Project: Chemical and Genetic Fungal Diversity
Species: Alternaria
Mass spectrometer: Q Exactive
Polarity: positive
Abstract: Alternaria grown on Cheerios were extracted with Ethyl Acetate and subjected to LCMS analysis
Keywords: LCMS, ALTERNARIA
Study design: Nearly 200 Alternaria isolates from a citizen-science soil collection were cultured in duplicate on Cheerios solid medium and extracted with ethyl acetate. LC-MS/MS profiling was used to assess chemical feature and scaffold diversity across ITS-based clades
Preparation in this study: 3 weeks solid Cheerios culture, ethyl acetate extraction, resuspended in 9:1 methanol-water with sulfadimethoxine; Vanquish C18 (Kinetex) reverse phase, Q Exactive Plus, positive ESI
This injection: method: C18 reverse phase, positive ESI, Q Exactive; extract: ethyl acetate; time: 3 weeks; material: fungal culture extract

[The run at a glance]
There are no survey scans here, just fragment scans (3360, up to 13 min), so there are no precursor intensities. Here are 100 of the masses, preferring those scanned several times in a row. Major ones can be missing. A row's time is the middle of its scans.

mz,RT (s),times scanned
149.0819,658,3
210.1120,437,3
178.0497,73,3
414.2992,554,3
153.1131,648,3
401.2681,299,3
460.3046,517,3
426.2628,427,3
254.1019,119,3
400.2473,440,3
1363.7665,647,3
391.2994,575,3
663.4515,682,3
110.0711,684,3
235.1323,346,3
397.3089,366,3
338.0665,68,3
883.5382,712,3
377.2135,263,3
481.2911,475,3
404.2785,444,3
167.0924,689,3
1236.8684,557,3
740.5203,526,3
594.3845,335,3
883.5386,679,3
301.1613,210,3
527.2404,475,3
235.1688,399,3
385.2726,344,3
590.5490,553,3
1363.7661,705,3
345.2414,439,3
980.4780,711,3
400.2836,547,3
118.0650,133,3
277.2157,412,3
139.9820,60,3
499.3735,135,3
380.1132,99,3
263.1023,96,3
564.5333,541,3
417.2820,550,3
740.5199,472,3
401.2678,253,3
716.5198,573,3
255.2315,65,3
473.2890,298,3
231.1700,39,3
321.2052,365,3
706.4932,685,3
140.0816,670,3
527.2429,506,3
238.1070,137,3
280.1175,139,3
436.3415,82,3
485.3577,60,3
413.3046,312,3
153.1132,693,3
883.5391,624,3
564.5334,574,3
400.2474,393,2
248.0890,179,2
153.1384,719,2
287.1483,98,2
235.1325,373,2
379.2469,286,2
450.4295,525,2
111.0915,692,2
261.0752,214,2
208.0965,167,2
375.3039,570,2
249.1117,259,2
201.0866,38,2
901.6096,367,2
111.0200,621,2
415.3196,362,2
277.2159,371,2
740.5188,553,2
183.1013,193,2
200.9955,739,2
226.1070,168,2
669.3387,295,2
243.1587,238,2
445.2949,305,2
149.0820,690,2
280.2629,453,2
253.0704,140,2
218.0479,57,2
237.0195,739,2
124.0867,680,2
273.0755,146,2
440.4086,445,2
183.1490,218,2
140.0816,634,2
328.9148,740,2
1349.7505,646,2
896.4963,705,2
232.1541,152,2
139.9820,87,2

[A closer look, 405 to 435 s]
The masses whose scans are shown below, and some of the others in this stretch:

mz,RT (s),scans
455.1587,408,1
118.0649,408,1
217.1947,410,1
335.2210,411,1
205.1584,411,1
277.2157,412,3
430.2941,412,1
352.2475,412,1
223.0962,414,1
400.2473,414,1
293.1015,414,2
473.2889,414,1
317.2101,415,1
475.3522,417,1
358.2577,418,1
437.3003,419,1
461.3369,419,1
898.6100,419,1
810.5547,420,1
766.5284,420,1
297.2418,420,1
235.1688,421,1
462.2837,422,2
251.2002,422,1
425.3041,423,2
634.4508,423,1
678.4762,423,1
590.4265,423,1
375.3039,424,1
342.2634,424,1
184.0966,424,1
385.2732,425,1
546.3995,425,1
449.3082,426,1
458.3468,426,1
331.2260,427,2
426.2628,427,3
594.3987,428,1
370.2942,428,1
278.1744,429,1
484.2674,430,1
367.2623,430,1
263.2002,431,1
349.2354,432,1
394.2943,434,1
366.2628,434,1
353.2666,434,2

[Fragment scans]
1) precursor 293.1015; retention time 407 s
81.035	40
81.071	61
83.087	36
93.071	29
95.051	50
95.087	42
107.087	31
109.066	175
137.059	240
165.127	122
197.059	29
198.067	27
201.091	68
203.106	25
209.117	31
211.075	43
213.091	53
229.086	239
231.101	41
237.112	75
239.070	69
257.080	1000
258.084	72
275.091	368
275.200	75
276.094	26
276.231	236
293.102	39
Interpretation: [M+H]+ of C15H16O6. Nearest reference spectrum Altenuene, COc1cc(O)c2c(c1)C1=CC(O)C(O)CC1(C)OC2=O; the fit is partial, so an isomer is as likely.
Fragment ions: 201.091: C13H13O2+ (C2H4O4 lost); 203.106: C13H15O2+ (C2H2O4 lost); 211.075: C14H11O2+; 213.091: C14H13O2+ (CH4O4 lost); 229.086: C14H13O3+ (CH2O2 + H2O lost); 231.101: C14H15O3+ (CH2O3 lost); 239.070: C15H11O3+ (3 H2O lost); 257.080: C15H13O4+ (2 H2O lost); 275.091: C15H15O5+ (H2O lost); 293.102: precursor

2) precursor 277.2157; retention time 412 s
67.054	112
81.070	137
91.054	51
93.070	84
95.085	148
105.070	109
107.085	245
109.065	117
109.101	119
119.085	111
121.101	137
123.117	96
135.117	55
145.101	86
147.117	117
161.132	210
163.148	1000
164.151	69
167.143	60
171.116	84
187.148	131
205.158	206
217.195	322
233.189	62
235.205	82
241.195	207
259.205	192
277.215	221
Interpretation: Composition C18H29O2+; not identified further. (p = 1.00).
Fragment ions: 67.054: C5H7+; 81.070: C6H9+; 91.054: C7H7+; 93.070: C7H9+; 95.085: C7H11+; 105.070: C8H9+; 107.085: C8H11+; 109.065: C7H9O+; 109.101: C8H13+; 119.085: C9H11+; 121.101: C9H13+; 123.117: C9H15+; 135.117: C10H15+; 145.101: C11H13+; 147.117: C11H15+; 161.132: C12H17+; 163.148: C12H19+; 167.143: C11H19O+; 187.148: C14H19+ (C4H10O2 lost); 205.158: C14H21O+ (C4H8O lost); 217.195: C16H25+ (C2H4O2 lost); 233.189: C16H25O+ (C2H4O lost); 235.205: C16H27O+ (C2H2O lost); 241.195: C18H25+ (2 H2O lost); 259.205: C18H27O+ (H2O lost); 277.215: precursor

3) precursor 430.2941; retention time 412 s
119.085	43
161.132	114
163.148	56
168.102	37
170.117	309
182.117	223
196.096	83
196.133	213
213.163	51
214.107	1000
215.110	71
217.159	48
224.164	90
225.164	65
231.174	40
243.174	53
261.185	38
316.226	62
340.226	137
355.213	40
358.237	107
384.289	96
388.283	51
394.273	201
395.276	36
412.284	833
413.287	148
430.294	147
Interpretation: Level 2: C26H39NO4 | [M+H]+ | CCC(C)c1c(O)c(C(=O)C2C3C(C)CC(C)CC3C=CC2C2(C)OC2C)c(O)n1C.
Fragment ions: 119.085: C9H11+; 161.132: C12H17+; 163.148: C12H19+; 168.102: C9H14NO2+ (*c1c(O)c(C(C)CC)n(C)c1O); 170.117: C9H16NO2+ (*c1c(O)c(C(C)CC)n(C)c1O); 182.117: C10H16NO2+; 196.096: C10H14NO3+ (*C(=O)c1c(O)c(C(C)CC)n(C)c1O); 196.133: C11H18NO2+; 213.163: C16H21+; 214.107: C10H16NO4+; 224.164: C13H22NO2+; 225.164: C17H21+; 231.174: C16H23O+; 243.174: C17H23O+; 261.185: C17H25O2+ (*C(=O)C1C2C(C)CC(C)CC2C=CC1C1(C)OC1C); 316.226: C20H30NO2+; 340.226: C22H30NO2+ (C4H10O2 lost); 358.237: C22H32NO3+ (*C1C=CC2CC(C)CC(C)C2C1C(=O)c1c(O)c(C(C)CC)n(C)c1O); 384.289: C25H38NO2+ (CH2O2 lost); 388.283: C24H38NO3+ (C2H2O lost); 394.273: C26H36NO2+ (2 H2O lost); 412.284: C26H38NO3+ (H2O lost); 430.294: precursor

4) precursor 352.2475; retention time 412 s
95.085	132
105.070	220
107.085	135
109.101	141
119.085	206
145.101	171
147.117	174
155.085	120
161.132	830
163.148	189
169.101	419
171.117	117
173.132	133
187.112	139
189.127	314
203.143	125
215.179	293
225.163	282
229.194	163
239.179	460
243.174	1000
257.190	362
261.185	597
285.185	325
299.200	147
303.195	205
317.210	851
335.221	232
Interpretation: Ion C20H34NO4+, likely [M+NH4]+ of C20H30O4; structure open. (p = 0.98).
Fragment ions: 95.085: C7H11+; 105.070: C8H9+; 107.085: C8H11+; 109.101: C8H13+; 119.085: C9H11+; 145.101: C11H13+; 147.117: C11H15+; 155.085: C12H11+; 161.132: C12H17+; 163.148: C12H19+; 169.101: C13H13+; 171.117: C13H15+; 173.132: C13H17+; 187.112: C13H15O+; 189.127: C13H17O+; 203.143: C14H19O+; 215.179: C16H23+; 225.163: C17H21+; 229.194: C17H25+; 239.179: C18H23+; 243.174: C17H23O+; 257.190: C18H25O+; 261.185: C17H25O2+ (C3H9NO2 lost); 285.185: C19H25O2+; 299.200: C20H27O2+ (2 H2O + NH3 lost); 303.195: C19H27O3+; 317.210: C20H29O3+ (H2O + NH3 lost); 335.221: C20H31O4+ (NH3 lost)

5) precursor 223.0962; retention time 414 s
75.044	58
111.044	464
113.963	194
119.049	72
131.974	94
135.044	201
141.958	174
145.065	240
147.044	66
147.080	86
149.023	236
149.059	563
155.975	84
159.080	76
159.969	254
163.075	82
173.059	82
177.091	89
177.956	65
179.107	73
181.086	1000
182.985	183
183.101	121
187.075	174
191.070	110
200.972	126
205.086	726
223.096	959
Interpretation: Ion C12H15O4+, likely [M+H]+ of C12H14O4; structure open. (p = 0.95).
Fragment ions: 75.044: C3H7O2+; 111.044: C6H7O2+; 119.049: C8H7O+; 135.044: C8H7O2+ (C4H8O2 lost); 145.065: C10H9O+ (C2H6O3 lost); 147.044: C9H7O2+ (C3H8O2 lost); 147.080: C10H11O+ (C2H4O3 lost); 149.023: C8H5O3+ (C4H10O lost); 149.059: C9H9O2+ (C3H6O2 lost); 159.080: C11H11O+ (CH2O2 + H2O lost); 163.075: C10H11O2+ (C2H4O2 lost); 173.059: C11H9O2+; 177.091: C11H13O2+ (CH2O2 lost); 179.107: C11H15O2+ (CO2 lost); 181.086: C10H13O3+ (C2H2O lost); 187.075: C12H11O2+ (2 H2O lost); 191.070: C11H11O3+ (CH4O lost); 205.086: C12H13O3+ (H2O lost); 223.096: precursor

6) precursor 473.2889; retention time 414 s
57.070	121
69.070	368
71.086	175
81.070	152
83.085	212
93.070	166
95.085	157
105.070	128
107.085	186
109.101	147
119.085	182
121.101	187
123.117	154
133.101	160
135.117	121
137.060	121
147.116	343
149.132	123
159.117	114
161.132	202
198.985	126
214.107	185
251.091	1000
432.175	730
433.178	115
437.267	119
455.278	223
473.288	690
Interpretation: Composition C28H41O6+; not identified further. (p = 0.99).
Possible structures for C28H40O6 [M+H]+ (probability): Macrocarpal E, CC(C)CC(c1c(O)c(C=O)c(O)c(C=O)c1O)C1CCC(C)C2=CC(C(C)(C)O)CCC21C, p=19%; CC(C)CC(=O)c1c(O)c(C=O)c(O)c(CC2(C)CC3C(C2)C(C)(O)CCC2C3C2(C)C)c1O, p=10%; CC(C)CC(=O)c1c(O)c(C=O)c(O)c(CC2(C)CCC3C2=CC(C(C)(C)O)CCC3C)c1O, p=6%; C=C1CCC(Cc2c(O)c(C=O)c(O)c(C(=O)CC(C)C)c2O)C2(C)CCC(C(C)(C)O)CC12, p=6%; CC(C)CC(=O)c1c(O)c(C=O)c(O)c(CC2(C)CCC3C2C2C(CCC3(C)O)C2(C)C)c1O, p=4%; not listed, p=55%
Fragment ions: 57.070: C4H9+; 69.070: C5H9+; 71.086: C5H11+; 81.070: C6H9+; 83.085: C6H11+; 93.070: C7H9+; 95.085: C7H11+; 105.070: C8H9+; 107.085: C8H11+; 109.101: C8H13+; 119.085: C9H11+; 121.101: C9H13+; 123.117: C9H15+; 133.101: C10H13+; 135.117: C10H15+; 137.060: C8H9O2+; 147.116: C11H15+; 149.132: C11H17+; 159.117: C12H15+; 161.132: C12H17+; 251.091: C13H15O5+; 437.267: C28H37O4+ (2 H2O lost); 455.278: C28H39O5+ (H2O lost); 473.288: precursor

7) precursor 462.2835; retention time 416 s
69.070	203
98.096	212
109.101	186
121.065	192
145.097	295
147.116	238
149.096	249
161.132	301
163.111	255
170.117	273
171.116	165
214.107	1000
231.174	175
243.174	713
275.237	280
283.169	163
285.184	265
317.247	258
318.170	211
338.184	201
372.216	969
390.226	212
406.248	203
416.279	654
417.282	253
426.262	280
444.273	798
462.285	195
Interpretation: Composition C26H40NO6+; not identified further. (p = 1.00).
Fragment ions: 69.070: C5H9+; 98.096: C6H12N+; 109.101: C8H13+; 121.065: C8H9O+; 147.116: C11H15+; 149.096: C10H13O+; 161.132: C12H17+; 163.111: C11H15O+; 170.117: C9H16NO2+; 171.116: C13H15+; 214.107: C10H16NO4+; 231.174: C16H23O+; 243.174: C17H23O+; 275.237: C19H31O+; 283.169: C19H23O2+; 285.184: C19H25O2+; 317.247: C21H33O2+; 318.170: C18H24NO4+; 372.216: C22H30NO4+ (C4H10O2 lost); 390.226: C22H32NO5+ (C4H8O lost); 416.279: C25H38NO4+ (CH2O2 lost); 426.262: C26H36NO4+ (2 H2O lost); 444.273: C26H38NO5+ (H2O lost); 462.285: precursor

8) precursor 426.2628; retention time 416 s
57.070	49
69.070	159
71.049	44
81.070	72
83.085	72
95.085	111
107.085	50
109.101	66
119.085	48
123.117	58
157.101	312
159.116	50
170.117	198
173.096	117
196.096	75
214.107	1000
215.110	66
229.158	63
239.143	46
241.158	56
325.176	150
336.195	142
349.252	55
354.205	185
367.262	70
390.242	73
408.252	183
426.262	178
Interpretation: Composition C26H36NO4+; not identified further. (p = 1.00).
Fragment ions: 57.070: C4H9+; 69.070: C5H9+; 71.049: C4H7O+; 81.070: C6H9+; 83.085: C6H11+; 95.085: C7H11+; 107.085: C8H11+; 109.101: C8H13+; 119.085: C9H11+; 123.117: C9H15+; 157.101: C12H13+; 159.116: C12H15+; 170.117: C9H16NO2+; 173.096: C12H13O+; 196.096: C10H14NO3+; 214.107: C10H16NO4+; 229.158: C16H21O+; 239.143: C17H19O+; 241.158: C17H21O+; 336.195: C22H26NO2+ (C4H10O2 lost); 349.252: C25H33O+ (CH3NO3 lost); 354.205: C22H28NO3+ (C4H8O lost); 367.262: C25H35O2+ (CHNO2 lost); 390.242: C26H32NO2+ (2 H2O lost); 408.252: C26H34NO3+ (H2O lost); 426.262: precursor

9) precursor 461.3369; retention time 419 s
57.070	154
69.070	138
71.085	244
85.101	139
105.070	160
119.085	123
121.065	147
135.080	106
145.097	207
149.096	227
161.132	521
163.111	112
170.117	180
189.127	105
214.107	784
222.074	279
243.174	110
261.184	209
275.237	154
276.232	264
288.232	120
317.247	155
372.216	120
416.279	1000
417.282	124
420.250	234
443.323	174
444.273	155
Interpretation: Best ion formula, uncertain: C27H45N2O4+. (p = 0.63).
Fragment ions: 57.070: C4H9+; 69.070: C5H9+; 71.085: C5H11+; 85.101: C6H13+; 105.070: C8H9+; 119.085: C9H11+; 121.065: C8H9O+; 135.080: C9H11O+; 145.097: C6H13N2O2+; 149.096: C10H13O+; 161.132: C12H17+; 163.111: C11H15O+; 170.117: C9H16NO2+; 189.127: C13H17O+; 214.107: C10H16NO4+; 243.174: C17H23O+; 261.184: C17H25O2+; 275.237: C19H31O+; 276.232: C18H30NO+; 288.232: C19H30NO+; 317.247: C21H33O2+; 416.279: C25H38NO4+ (C2H7N lost)

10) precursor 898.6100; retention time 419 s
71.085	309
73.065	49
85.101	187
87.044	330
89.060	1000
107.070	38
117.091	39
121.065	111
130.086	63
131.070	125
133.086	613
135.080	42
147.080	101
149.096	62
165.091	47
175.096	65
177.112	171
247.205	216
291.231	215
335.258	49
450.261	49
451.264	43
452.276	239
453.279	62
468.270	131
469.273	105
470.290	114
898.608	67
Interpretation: [M+NH4]+ of C45H84O16; a weak lead is CCCCCCCCCc1ccc(OCCOCCOCCOCCOCCOCCOCCOCCOCCOCCOCCOCCOCCOCCOCCO)cc1 or something close to it. (p = 0.52).
Possible structures for C45H84O16 [M+NH4]+ (probability): CCCCCCCCCc1ccc(OCCOCCOCCOCCOCCOCCOCCOCCOCCOCCOCCOCCOCCOCCOCCO)cc1, p=39%; CCC(C)CCC(CC)c1ccc(OCCOCCOCCOCCOCCOCCOCCOCCOCCOCCOCCOCCOCCOCCOCCO)cc1, p=4%; not listed, p=57%
Fragment ions: 71.085: C5H11+; 73.065: C4H9O+; 85.101: C6H13+; 87.044: C4H7O2+; 89.060: C4H9O2+; 121.065: C8H9O+; 131.070: C6H11O3+; 133.086: C6H13O3+; 135.080: C9H11O+; 147.080: C10H11O+; 149.096: C10H13O+; 165.091: C10H13O2+; 175.096: C8H15O4+; 177.112: C8H17O4+; 247.205: C17H27O+; 291.231: C19H31O2+; 335.258: C21H35O3+; 450.261: C28H36NO4+; 451.264: C32H35O2+; 452.276: C25H40O7+•; 468.270: C25H40O8+•; 469.273: C32H37O3+; 470.290: C28H40NO5+; 898.608: precursor

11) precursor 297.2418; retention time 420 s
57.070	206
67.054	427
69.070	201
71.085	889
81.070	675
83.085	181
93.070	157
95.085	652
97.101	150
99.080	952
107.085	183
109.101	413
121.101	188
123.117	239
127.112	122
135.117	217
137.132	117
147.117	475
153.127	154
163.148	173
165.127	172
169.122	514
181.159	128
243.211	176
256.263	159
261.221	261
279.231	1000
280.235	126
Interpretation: Composition C18H33O3+; not identified further. (p = 1.00).
Fragment ions: 57.070: C4H9+; 67.054: C5H7+; 69.070: C5H9+; 71.085: C5H11+; 81.070: C6H9+; 83.085: C6H11+; 93.070: C7H9+; 95.085: C7H11+; 97.101: C7H13+; 99.080: C6H11O+; 107.085: C8H11+; 109.101: C8H13+; 121.101: C9H13+; 123.117: C9H15+; 127.112: C8H15O+; 135.117: C10H15+; 137.132: C10H17+; 147.117: C11H15+; 153.127: C10H17O+; 163.148: C12H19+; 165.127: C11H17O+; 169.122: C10H17O2+; 181.159: C12H21O+; 243.211: C18H27+ (3 H2O lost); 261.221: C18H29O+ (2 H2O lost); 279.231: C18H31O2+ (H2O lost)

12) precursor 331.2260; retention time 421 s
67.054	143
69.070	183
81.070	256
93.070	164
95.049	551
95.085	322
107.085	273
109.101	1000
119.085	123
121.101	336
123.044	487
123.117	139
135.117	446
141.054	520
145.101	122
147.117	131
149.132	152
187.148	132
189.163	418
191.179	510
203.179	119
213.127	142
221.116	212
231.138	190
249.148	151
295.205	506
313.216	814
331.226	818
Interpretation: Composition C21H31O3+; not identified further. (p = 1.00).
Fragment ions: 67.054: C5H7+; 69.070: C5H9+; 81.070: C6H9+; 93.070: C7H9+; 95.049: C6H7O+; 95.085: C7H11+; 107.085: C8H11+; 109.101: C8H13+; 119.085: C9H11+; 121.101: C9H13+; 123.044: C7H7O2+; 123.117: C9H15+; 135.117: C10H15+; 141.054: C7H9O3+; 145.101: C11H13+; 147.117: C11H15+; 149.132: C11H17+; 187.148: C14H19+; 189.163: C14H21+; 191.179: C14H23+; 203.179: C15H23+; 213.127: C15H17O+; 221.116: C13H17O3+; 231.138: C15H19O2+; 249.148: C15H21O3+ (C6H10 lost); 295.205: C21H27O+ (2 H2O lost); 313.216: C21H29O2+ (H2O lost); 331.226: precursor

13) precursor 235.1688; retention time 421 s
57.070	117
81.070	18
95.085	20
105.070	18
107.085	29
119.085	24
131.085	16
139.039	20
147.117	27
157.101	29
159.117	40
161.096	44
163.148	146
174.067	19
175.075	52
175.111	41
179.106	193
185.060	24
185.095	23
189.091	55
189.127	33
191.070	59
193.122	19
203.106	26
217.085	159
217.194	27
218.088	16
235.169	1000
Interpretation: Ion C15H23O2+, likely [M+H]+ of C15H22O2; structure open. (p = 0.94).
Possible structures for C15H22O2 [M+H]+ (probability): 3,5-Ditert-butyl-4-hydroxybenzaldehyde, CC(C)(C)c1cc(C=O)cc(C(C)(C)C)c1O, p=37%; 3,5-Di-tert-butylsalicylaldehyde, CC(C)(C)c1cc(C=O)c(O)c(C(C)(C)C)c1, p=19%; 3,5-Di-tert-butylbenzoic acid, CC(C)(C)c1cc(C(=O)O)cc(C(C)(C)C)c1, p=4%; not listed, p=40%
Fragment ions: 57.070: C4H9+; 81.070: C6H9+; 95.085: C7H11+; 105.070: C8H9+; 107.085: C8H11+; 119.085: C9H11+; 131.085: C10H11+; 147.117: C11H15+ (C4H8O2 lost); 157.101: C12H13+; 159.117: C12H15+ (C3H8O2 lost); 161.096: C11H13O+ (C4H10O lost); 163.148: C12H19+ (C3H4O2 lost); 175.111: C12H15O+ (C3H8O lost); 179.106: C11H15O2+ (C4H8 lost); 189.127: C13H17O+ (C2H6O lost); 193.122: C12H17O2+ (C3H6 lost); 235.169: precursor

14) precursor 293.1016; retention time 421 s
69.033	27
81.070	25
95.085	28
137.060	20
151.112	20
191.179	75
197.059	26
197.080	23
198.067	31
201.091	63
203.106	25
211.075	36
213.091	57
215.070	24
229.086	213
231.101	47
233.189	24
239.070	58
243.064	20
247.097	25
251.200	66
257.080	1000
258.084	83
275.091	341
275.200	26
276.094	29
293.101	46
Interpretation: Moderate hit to Altenuene, COc1cc(O)c2c(c1)C1=CC(O)C(O)CC1(C)OC2=O; C15H16O6 as [M+H]+. The formula is firmer than the structure.
Fragment ions: 197.059: C13H9O2+; 201.091: C13H13O2+ (C2H4O4 lost); 203.106: C13H15O2+ (C2H2O4 lost); 211.075: C14H11O2+; 213.091: C14H13O2+ (CH4O4 lost); 215.070: C13H11O3+ (C2H6O3 lost); 229.086: C14H13O3+ (CH2O2 + H2O lost); 231.101: C14H15O3+ (CH2O3 lost); 239.070: C15H11O3+ (3 H2O lost); 247.097: C14H15O4+ (CH2O2 lost); 257.080: C15H13O4+ (2 H2O lost); 275.091: C15H15O5+ (H2O lost); 293.101: precursor

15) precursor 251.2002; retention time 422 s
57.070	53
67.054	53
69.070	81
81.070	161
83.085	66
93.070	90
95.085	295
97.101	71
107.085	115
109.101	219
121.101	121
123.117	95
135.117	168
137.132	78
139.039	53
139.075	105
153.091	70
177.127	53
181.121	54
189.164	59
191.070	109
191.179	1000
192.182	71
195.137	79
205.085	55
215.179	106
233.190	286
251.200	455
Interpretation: C16H26O2, seen as [M+H]+. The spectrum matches Sclareolide, C1CC(C)(C)C2CCC3(C)OC(=O)CC3C2(C)C1 (MSI level 2).
Fragment ions: 57.070: C4H9+; 67.054: C5H7+; 69.070: C5H9+; 81.070: C6H9+; 83.085: C6H11+; 93.070: C7H9+; 95.085: C7H11+; 97.101: C7H13+; 107.085: C8H11+; 109.101: C8H13+; 121.101: C9H13+; 123.117: C9H15+; 135.117: C10H15+; 137.132: C10H17+; 139.075: C8H11O2+; 153.091: C9H13O2+ (C7H14 lost); 177.127: C12H17O+ (C4H10O lost); 181.121: C11H17O2+ (C5H10 lost); 189.164: C14H21+ (C2H6O2 lost); 191.179: C14H23+ (C2H4O2 lost); 195.137: C12H19O2+ (C4H8 lost); 215.179: C16H23+ (2 H2O lost); 233.190: C16H25O+ (H2O lost); 251.200: precursor

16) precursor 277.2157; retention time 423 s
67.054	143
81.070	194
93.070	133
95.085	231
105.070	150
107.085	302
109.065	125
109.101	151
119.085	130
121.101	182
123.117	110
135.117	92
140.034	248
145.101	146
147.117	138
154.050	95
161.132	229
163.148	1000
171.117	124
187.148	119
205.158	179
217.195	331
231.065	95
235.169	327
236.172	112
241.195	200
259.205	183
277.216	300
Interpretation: Composition C18H29O2+; not identified further. (p = 1.00).
Fragment ions: 67.054: C5H7+; 81.070: C6H9+; 93.070: C7H9+; 95.085: C7H11+; 105.070: C8H9+; 107.085: C8H11+; 109.065: C7H9O+; 109.101: C8H13+; 119.085: C9H11+; 121.101: C9H13+; 123.117: C9H15+; 135.117: C10H15+; 145.101: C11H13+; 147.117: C11H15+; 161.132: C12H17+; 163.148: C12H19+; 187.148: C14H19+ (C4H10O2 lost); 205.158: C14H21O+ (C4H8O lost); 217.195: C16H25+ (C2H4O2 lost); 235.169: C15H23O2+ (C3H6 lost); 241.195: C18H25+ (2 H2O lost); 259.205: C18H27O+ (H2O lost); 277.216: precursor

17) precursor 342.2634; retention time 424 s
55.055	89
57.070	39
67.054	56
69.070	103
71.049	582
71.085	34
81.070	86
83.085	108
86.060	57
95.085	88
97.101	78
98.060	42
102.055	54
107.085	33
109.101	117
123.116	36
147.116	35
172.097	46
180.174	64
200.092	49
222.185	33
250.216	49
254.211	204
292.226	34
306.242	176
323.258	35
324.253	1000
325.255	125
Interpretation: Composition C19H36NO4+; not identified further. (p = 0.99).
Fragment ions: 55.055: C4H7+; 67.054: C5H7+; 69.070: C5H9+; 71.049: C4H7O+; 81.070: C6H9+; 83.085: C6H11+; 86.060: C4H8NO+; 95.085: C7H11+; 97.101: C7H13+; 98.060: C5H8NO+; 102.055: C4H8NO2+; 109.101: C8H13+; 172.097: C8H14NO3+; 180.174: C12H22N+; 200.092: C9H14NO4+; 250.216: C16H28NO+ (C3H8O3 lost); 254.211: C15H28NO2+ (C4H8O2 lost); 306.242: C19H32NO2+ (2 H2O lost); 324.253: C19H34NO3+ (H2O lost)

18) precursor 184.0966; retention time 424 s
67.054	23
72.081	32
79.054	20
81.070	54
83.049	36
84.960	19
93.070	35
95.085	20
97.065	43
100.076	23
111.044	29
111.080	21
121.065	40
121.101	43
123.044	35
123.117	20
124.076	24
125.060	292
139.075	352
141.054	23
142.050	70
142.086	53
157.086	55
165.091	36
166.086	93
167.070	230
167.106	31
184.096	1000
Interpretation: Ion C9H14NO3+, likely [M+H]+ of C9H13NO3; structure open. (p = 0.93).
Possible structures for C9H13NO3 [M+H]+ (probability): 3-Aipta, CC(=O)C1=C(O)C(C(C)C)NC1=O, p=20%; not listed, p=80%
Fragment ions: 67.054: C5H7+; 72.081: C4H10N+; 79.054: C6H7+; 81.070: C6H9+; 83.049: C5H7O+; 93.070: C7H9+ (C2H5NO3 lost); 95.085: C7H11+ (C2H3NO3 lost); 97.065: C6H9O+ (C3H5NO2 lost); 100.076: C5H10NO+ (C4H4O2 lost); 111.044: C6H7O2+ (C3H7NO lost); 111.080: C7H11O+ (C2H3NO2 lost); 121.065: C8H9O+ (CH5NO2 lost); 123.044: C7H7O2+ (C2H7NO lost); 124.076: C7H10NO+ (C2H4O2 lost); 125.060: C7H9O2+ (C2H5NO lost); 139.075: C8H11O2+ (CH3NO lost); 141.054: C7H9O3+ (C2H5N lost); 142.050: C6H8NO3+ (C3H6 lost); 142.086: C7H12NO2+ (C2H2O lost); 157.086: C8H13O3+ (HCN lost); 166.086: C9H12NO2+ (H2O lost); 167.070: C9H11O3+ (NH3 lost); 184.096: precursor

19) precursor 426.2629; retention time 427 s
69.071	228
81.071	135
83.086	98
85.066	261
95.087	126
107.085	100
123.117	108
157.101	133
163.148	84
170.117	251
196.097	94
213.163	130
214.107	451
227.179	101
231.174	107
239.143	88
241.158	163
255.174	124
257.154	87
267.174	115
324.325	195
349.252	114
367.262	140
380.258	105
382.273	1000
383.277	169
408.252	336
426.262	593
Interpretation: Composition C26H36NO4+; not identified further. (p = 0.98).
Fragment ions: 107.085: C8H11+; 123.117: C9H15+; 157.101: C12H13+; 163.148: C12H19+; 170.117: C9H16NO2+; 196.097: C10H14NO3+; 213.163: C16H21+; 214.107: C10H16NO4+; 227.179: C17H23+; 231.174: C16H23O+; 239.143: C17H19O+; 241.158: C17H21O+; 255.174: C18H23O+; 257.154: C17H21O2+; 267.174: C19H23O+; 349.252: C25H33O+ (CH3NO3 lost); 367.262: C25H35O2+ (CHNO2 lost); 380.258: C25H34NO2+ (CH2O2 lost); 382.273: C25H36NO2+ (CO2 lost); 408.252: C26H34NO3+ (H2O lost); 426.262: precursor

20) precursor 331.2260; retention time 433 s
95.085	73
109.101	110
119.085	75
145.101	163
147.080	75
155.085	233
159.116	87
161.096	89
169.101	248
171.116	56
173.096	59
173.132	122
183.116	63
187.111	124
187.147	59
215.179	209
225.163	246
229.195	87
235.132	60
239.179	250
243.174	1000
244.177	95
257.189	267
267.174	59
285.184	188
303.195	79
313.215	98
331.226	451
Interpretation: Composition C21H31O3+; not identified further. (p = 1.00).
Fragment ions: 95.085: C7H11+; 109.101: C8H13+; 119.085: C9H11+; 145.101: C11H13+; 147.080: C10H11O+; 155.085: C12H11+; 159.116: C12H15+; 161.096: C11H13O+; 169.101: C13H13+; 171.116: C13H15+; 173.096: C12H13O+; 173.132: C13H17+; 183.116: C14H15+; 187.111: C13H15O+; 187.147: C14H19+; 215.179: C16H23+; 225.163: C17H21+; 229.195: C17H25+; 235.132: C14H19O3+ (C7H12 lost); 239.179: C18H23+ (C3H8O3 lost); 243.174: C17H23O+ (C4H8O2 lost); 257.189: C18H25O+ (C3H6O2 lost); 267.174: C19H23O+; 285.184: C19H25O2+ (C2H6O lost); 303.195: C19H27O3+ (C2H4 lost); 313.215: C21H29O2+ (H2O lost); 331.226: precursor

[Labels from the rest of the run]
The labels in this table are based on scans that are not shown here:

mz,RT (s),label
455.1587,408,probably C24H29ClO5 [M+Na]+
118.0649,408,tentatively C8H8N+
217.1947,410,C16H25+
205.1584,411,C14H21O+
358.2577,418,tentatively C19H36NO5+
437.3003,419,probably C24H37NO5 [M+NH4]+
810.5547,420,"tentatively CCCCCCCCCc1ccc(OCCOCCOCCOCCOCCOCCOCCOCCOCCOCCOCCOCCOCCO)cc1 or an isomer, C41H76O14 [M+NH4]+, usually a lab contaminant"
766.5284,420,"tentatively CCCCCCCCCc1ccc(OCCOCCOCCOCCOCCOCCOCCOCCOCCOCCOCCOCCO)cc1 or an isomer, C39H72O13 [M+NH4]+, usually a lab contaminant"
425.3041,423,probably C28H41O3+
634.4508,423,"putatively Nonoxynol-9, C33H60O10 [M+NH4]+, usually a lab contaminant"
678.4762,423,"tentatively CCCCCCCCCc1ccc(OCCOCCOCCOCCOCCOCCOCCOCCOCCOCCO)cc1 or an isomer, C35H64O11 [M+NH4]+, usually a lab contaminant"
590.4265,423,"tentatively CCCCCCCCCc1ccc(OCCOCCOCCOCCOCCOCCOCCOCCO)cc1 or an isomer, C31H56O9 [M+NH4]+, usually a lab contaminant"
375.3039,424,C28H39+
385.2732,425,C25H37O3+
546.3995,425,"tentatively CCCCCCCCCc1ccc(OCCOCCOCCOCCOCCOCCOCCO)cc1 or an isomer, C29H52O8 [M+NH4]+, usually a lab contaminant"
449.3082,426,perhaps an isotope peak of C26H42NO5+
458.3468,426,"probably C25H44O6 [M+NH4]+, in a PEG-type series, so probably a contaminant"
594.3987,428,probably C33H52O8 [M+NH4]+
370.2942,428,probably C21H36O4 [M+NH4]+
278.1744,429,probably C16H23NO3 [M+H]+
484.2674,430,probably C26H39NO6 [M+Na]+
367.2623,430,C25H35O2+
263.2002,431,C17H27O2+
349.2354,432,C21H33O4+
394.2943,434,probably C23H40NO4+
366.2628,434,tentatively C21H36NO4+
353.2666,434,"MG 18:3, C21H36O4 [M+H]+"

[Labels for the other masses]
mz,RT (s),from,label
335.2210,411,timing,probably [M+H]+ of the molecule that gives 352.2475 (C20H30O4)
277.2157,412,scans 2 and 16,C18H29O2+
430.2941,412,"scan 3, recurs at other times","putatively CCC(C)c1c(O)c(C(=O)C2C3C(C)CC(C)CC3C=CC2C2(C)OC2C)c(O)n1C, C26H39NO4 [M+H]+ (perhaps background, or a peak's tail)"
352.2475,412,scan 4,probably C20H30O4 [M+NH4]+
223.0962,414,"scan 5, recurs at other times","probably C12H14O4 [M+H]+ (perhaps background, or a peak's tail)"
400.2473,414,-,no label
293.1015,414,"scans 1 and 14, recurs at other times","tentatively Altenuene or an isomer, C15H16O6 [M+H]+ (perhaps background, or a peak's tail)"
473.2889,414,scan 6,C28H41O6+
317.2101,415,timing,probably [M+H-H2O]+ of the molecule that gives 352.2475 (C20H30O4)
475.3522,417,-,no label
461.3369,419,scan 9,tentatively C27H45N2O4+
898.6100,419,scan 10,"tentatively CCCCCCCCCc1ccc(OCCOCCOCCOCCOCCOCCOCCOCCOCCOCCOCCOCCOCCOCCOCCO)cc1 or an isomer, C45H84O16 [M+NH4]+, usually a lab contaminant"
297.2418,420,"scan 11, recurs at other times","C18H33O3+ (perhaps background, or a peak's tail)"
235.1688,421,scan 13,probably C15H22O2 [M+H]+
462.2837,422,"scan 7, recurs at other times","C26H40NO6+ (perhaps background, or a peak's tail)"
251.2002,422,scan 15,"putatively Sclareolide, C16H26O2 [M+H]+"
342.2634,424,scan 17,C19H36NO4+
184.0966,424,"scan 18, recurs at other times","probably C9H13NO3 [M+H]+ (perhaps background, or a peak's tail)"
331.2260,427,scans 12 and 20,C21H31O3+
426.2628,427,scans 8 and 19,C26H36NO4+

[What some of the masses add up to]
- At 412 s, 3 masses probably come from one molecule, C20H30O4: 352.2475 [M+NH4]+, 335.2210 [M+H]+ and 317.2101 [M+H-H2O]+.